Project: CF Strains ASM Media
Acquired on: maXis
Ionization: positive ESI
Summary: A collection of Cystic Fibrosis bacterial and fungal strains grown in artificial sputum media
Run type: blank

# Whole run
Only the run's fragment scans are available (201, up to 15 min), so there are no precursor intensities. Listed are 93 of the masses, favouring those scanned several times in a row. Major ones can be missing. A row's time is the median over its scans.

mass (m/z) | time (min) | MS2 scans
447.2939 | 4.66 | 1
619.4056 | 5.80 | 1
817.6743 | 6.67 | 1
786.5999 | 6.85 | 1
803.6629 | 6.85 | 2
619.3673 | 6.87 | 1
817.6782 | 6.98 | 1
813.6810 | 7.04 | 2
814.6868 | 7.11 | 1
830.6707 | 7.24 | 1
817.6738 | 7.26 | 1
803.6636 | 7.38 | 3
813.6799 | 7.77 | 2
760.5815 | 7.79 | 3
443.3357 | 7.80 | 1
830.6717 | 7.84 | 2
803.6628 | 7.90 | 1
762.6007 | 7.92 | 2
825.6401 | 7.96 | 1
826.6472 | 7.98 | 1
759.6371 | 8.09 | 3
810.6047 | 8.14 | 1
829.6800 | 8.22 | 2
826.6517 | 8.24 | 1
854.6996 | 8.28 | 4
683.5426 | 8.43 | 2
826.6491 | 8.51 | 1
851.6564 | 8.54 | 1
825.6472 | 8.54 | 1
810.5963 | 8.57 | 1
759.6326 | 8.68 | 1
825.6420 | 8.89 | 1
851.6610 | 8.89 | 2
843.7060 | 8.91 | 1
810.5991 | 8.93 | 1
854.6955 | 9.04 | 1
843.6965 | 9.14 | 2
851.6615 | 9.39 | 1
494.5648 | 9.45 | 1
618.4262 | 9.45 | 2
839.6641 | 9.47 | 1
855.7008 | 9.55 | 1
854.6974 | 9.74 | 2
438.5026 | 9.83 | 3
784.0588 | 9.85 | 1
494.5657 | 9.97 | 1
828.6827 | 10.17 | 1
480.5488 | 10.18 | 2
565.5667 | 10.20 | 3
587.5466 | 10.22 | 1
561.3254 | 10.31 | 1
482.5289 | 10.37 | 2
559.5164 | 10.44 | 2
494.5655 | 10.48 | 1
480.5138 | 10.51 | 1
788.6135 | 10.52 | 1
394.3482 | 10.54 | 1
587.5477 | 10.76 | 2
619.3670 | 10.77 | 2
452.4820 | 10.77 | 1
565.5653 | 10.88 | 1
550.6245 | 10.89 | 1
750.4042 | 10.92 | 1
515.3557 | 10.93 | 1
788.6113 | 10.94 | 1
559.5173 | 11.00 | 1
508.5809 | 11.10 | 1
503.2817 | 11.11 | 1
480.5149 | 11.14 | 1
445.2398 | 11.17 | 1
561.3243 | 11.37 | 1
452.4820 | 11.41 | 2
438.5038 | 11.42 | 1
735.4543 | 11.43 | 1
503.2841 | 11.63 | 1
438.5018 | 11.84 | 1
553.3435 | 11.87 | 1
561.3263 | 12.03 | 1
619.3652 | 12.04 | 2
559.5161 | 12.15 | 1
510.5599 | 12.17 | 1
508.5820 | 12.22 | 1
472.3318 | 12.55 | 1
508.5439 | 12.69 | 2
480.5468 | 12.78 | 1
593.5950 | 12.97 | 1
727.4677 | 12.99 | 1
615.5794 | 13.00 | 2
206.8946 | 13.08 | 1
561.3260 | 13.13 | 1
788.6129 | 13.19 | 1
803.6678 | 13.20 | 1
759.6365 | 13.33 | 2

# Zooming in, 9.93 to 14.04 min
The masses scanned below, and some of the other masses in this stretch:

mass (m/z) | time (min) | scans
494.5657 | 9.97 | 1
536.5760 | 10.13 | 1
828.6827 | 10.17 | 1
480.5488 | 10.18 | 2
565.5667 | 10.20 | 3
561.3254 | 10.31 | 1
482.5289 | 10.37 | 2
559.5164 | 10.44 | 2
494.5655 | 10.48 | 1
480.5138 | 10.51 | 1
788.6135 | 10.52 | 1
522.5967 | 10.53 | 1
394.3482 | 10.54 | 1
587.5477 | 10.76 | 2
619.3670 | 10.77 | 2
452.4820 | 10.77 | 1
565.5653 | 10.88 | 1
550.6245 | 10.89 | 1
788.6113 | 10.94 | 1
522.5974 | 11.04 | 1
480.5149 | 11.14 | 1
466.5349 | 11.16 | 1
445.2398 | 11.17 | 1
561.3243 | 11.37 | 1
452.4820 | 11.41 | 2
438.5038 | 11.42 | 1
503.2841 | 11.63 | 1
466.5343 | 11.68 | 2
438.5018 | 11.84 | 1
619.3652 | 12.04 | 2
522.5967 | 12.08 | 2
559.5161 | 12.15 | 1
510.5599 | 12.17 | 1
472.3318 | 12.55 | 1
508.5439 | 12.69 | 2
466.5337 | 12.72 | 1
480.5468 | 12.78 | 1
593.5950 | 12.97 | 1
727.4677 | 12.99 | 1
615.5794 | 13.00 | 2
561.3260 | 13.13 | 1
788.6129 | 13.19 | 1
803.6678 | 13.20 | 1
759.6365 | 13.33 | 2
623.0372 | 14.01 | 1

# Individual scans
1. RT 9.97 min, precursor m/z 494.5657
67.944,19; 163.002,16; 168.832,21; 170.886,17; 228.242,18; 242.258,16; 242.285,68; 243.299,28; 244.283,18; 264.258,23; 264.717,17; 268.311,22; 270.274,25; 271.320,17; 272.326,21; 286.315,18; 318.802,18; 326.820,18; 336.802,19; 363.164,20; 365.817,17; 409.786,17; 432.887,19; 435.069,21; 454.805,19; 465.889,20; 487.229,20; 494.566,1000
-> Best ion formula, uncertain: C34H72N+.

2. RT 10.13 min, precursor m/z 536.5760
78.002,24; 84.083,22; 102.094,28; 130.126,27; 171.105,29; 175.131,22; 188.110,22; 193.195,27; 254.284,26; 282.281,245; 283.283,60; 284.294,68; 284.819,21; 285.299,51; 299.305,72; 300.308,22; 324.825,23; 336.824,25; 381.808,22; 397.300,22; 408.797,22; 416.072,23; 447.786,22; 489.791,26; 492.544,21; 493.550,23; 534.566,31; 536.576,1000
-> Best ion formula, uncertain: C36H74NO+. This scan alone may not settle the call. (p = 0.76).
Annotated peaks:
m/z 193.195 C14H25+
m/z 254.284 C17H36N+
m/z 282.281 C18H36NO+
m/z 284.294 C18H38NO+
m/z 536.576 C36H74NO+ precursor

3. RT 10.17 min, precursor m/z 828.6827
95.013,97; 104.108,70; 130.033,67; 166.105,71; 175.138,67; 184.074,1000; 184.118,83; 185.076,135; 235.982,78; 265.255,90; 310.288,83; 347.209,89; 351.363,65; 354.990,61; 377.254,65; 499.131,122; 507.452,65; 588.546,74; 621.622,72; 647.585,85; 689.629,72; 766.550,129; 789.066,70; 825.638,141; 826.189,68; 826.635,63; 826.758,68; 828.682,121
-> ether phosphatidylcholine; PC O-40:2; C48H94NO7P; [M+H]+.
Annotated peaks:
m/z 95.013 C5H3O2+
m/z 184.074 C5H15NO4P+
m/z 265.255 C18H33O+
m/z 351.363 C24H47O+
m/z 507.452 C29H64O4P+
m/z 588.546 C35H75NO3P+
m/z 621.622 C41H81O3+
m/z 828.682 C48H95NO7P+ precursor

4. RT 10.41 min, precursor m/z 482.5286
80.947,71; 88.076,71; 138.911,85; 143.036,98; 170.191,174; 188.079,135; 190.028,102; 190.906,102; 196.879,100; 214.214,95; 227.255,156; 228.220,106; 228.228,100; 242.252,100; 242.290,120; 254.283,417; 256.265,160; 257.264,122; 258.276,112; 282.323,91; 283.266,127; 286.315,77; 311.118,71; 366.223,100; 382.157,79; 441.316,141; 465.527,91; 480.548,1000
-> By mass alone: 170.191 C11H24N+, 88.076 C4H10NO+. No confident formula. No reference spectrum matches.

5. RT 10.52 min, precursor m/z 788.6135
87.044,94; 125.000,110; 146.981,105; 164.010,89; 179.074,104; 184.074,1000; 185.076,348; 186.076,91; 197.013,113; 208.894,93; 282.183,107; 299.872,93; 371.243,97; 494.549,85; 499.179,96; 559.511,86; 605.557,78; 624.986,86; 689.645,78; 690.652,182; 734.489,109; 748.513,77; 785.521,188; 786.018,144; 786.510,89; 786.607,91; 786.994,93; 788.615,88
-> Ion C44H87NO8P+, likely [M+H]+ of C44H86NO8P; structure open. (p = 0.74).
Annotated peaks:
m/z 87.044 C4H7O2+
m/z 125.000 C2H6O4P+
m/z 164.010 C4H7NO4P+
m/z 184.074 C5H15NO4P+
m/z 282.183 C12H29NO4P+
m/z 559.511 C37H67O3+
m/z 788.615 C44H87NO8P+ precursor

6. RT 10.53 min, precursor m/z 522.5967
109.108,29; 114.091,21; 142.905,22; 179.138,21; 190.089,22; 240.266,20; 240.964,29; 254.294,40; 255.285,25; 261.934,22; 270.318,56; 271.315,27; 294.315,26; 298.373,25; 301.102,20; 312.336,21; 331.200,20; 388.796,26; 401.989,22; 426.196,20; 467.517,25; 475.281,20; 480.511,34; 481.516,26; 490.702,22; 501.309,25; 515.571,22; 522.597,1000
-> Best ion formula, uncertain: C36H76N+.

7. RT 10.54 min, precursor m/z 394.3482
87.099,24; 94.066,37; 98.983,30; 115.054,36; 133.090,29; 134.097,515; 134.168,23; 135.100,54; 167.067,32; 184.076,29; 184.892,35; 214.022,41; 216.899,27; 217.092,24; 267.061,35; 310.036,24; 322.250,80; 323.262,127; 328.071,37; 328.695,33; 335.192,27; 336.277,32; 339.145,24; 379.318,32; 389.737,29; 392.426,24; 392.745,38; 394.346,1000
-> Ion C28H44N+, likely [M+H]+ of C28H43N; structure open. (p = 0.95).
Annotated peaks:
m/z 94.066 C6H8N+
m/z 115.054 C9H7+
m/z 134.097 C9H12N+
m/z 394.346 C28H44N+ precursor

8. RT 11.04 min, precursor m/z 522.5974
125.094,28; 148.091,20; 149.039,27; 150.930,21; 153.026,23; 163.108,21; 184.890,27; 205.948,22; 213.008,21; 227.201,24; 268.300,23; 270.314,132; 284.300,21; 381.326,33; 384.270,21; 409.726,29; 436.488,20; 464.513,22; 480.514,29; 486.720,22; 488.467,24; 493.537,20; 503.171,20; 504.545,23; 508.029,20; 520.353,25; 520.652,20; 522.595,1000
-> Best ion formula, uncertain: C36H76N+.

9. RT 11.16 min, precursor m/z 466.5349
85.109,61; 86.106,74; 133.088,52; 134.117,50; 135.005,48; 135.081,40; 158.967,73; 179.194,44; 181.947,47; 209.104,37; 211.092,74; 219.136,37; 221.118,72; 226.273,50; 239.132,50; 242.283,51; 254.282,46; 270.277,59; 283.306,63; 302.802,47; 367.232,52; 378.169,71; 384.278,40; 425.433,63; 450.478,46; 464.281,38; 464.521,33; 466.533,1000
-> Best ion formula, uncertain: C32H68N+.

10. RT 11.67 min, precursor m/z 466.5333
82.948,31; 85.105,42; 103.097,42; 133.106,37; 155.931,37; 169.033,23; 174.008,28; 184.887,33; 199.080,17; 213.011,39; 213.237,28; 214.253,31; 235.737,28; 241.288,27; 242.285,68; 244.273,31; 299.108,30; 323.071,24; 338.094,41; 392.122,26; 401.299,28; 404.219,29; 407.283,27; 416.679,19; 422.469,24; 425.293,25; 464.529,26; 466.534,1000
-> Best ion formula, uncertain: C32H68N+.

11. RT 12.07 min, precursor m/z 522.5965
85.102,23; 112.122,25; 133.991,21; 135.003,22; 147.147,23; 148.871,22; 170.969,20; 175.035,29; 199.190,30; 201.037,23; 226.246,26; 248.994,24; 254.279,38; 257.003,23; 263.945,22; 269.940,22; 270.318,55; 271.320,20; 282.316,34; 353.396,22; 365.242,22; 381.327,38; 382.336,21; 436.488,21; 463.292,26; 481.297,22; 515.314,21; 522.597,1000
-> Best ion formula, uncertain: C36H76N+.

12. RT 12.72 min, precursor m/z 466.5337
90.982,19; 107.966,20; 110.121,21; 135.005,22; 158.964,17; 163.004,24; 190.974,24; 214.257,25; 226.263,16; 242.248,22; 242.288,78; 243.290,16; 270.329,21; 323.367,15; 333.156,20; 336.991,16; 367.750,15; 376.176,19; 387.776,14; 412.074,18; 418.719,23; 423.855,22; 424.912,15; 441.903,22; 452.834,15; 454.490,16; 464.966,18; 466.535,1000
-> Best ion formula, uncertain: C32H68N+. This scan alone may not settle the call.

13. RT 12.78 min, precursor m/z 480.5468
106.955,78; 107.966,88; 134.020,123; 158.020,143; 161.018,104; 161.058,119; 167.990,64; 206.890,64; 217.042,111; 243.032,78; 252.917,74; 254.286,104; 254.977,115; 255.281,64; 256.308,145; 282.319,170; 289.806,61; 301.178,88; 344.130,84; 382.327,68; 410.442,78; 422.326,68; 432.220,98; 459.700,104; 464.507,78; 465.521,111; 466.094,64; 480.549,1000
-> Best ion formula, uncertain: C33H70N+. This scan alone may not settle the call. Some main peaks are unassigned, so the spectrum may be mixed.

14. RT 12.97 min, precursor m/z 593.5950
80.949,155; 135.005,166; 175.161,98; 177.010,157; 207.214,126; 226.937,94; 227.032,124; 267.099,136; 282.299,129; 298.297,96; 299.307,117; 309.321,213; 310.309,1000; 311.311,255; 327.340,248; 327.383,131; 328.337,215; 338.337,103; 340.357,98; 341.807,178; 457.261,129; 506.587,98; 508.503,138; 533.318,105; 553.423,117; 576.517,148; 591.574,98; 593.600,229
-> Best ion formula, uncertain: C38H77N2O2+.

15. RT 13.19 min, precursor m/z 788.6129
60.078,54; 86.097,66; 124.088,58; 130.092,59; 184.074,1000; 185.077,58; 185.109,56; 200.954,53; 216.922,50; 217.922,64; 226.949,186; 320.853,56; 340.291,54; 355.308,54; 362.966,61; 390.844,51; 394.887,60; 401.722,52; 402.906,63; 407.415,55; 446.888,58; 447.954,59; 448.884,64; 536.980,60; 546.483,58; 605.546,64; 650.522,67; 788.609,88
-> [M+H]+ of PC 36:1, C44H86NO8P (rule-based lipid annotation).
Annotated peaks:
m/z 86.097 C5H12N+
m/z 788.609 C44H87NO8P+ precursor

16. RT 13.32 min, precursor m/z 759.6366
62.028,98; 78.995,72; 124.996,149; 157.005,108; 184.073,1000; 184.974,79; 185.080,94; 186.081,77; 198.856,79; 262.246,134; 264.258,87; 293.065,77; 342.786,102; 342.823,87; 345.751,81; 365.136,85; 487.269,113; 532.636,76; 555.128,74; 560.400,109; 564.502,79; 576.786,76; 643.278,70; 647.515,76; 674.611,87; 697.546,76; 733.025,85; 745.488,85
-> sphingomyelin; SM 38:1;O2; C43H87N2O6P; [M+H]+.
Annotated peaks:
m/z 157.005 C6H6O3P+
m/z 184.073 C5H15NO4P+
m/z 647.515 C35H72N2O6P+

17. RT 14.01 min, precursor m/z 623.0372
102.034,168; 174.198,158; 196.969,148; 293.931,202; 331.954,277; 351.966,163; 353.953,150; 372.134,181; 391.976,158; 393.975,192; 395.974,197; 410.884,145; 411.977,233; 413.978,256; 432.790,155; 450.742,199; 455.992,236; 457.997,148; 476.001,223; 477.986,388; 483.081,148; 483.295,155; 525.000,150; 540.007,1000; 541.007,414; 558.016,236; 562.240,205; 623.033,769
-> By mass alone: 174.198 C9H24N3+, 102.034 C7H4N+. No confident formula. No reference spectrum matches.

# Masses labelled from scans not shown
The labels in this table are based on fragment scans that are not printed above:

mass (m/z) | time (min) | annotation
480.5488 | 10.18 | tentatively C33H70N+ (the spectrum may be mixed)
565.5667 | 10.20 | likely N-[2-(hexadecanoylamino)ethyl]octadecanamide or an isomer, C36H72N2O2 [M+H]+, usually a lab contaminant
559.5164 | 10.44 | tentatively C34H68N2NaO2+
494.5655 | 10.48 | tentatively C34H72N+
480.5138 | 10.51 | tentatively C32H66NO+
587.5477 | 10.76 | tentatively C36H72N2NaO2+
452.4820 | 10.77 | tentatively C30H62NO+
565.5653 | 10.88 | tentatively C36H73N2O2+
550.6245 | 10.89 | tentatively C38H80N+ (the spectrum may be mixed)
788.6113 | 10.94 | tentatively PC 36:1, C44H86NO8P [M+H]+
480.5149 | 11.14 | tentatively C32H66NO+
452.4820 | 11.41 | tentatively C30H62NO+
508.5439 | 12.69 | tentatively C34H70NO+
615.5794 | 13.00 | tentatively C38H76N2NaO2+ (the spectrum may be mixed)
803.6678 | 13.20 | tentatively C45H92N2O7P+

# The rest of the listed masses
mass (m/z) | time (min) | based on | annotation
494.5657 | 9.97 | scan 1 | tentatively C34H72N+
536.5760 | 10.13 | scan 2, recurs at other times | tentatively C36H74NO+ (perhaps background, or a peak's tail)
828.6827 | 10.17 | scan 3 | PC O-40:2, C48H94NO7P [M+H]+
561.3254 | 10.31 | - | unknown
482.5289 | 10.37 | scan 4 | unknown
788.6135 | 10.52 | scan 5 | probably C44H86NO8P [M+H]+
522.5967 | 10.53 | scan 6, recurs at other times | tentatively C36H76N+ (perhaps background, or a peak's tail)
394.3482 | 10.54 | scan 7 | probably C28H43N [M+H]+
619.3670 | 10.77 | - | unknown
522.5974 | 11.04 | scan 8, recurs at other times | tentatively C36H76N+ (perhaps background, or a peak's tail)
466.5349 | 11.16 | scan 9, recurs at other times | tentatively C32H68N+ (perhaps background, or a peak's tail)
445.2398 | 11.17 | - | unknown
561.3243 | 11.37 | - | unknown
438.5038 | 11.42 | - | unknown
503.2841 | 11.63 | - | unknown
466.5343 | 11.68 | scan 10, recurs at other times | tentatively C32H68N+ (perhaps background, or a peak's tail)
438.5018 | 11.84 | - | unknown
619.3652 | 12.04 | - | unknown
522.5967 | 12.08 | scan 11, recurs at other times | tentatively C36H76N+ (perhaps background, or a peak's tail)
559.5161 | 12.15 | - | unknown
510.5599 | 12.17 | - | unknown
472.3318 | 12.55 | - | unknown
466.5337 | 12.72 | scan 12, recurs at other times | tentatively C32H68N+ (perhaps background, or a peak's tail)
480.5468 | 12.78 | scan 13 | tentatively C33H70N+ (the spectrum may be mixed)
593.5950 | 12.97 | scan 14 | tentatively C38H77N2O2+
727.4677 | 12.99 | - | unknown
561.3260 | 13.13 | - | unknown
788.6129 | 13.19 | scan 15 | PC 36:1, C44H86NO8P [M+H]+
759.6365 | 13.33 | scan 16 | SM 38:1;O2, C43H87N2O6P [M+H]+
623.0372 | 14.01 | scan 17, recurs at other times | unknown (perhaps background, or a peak's tail)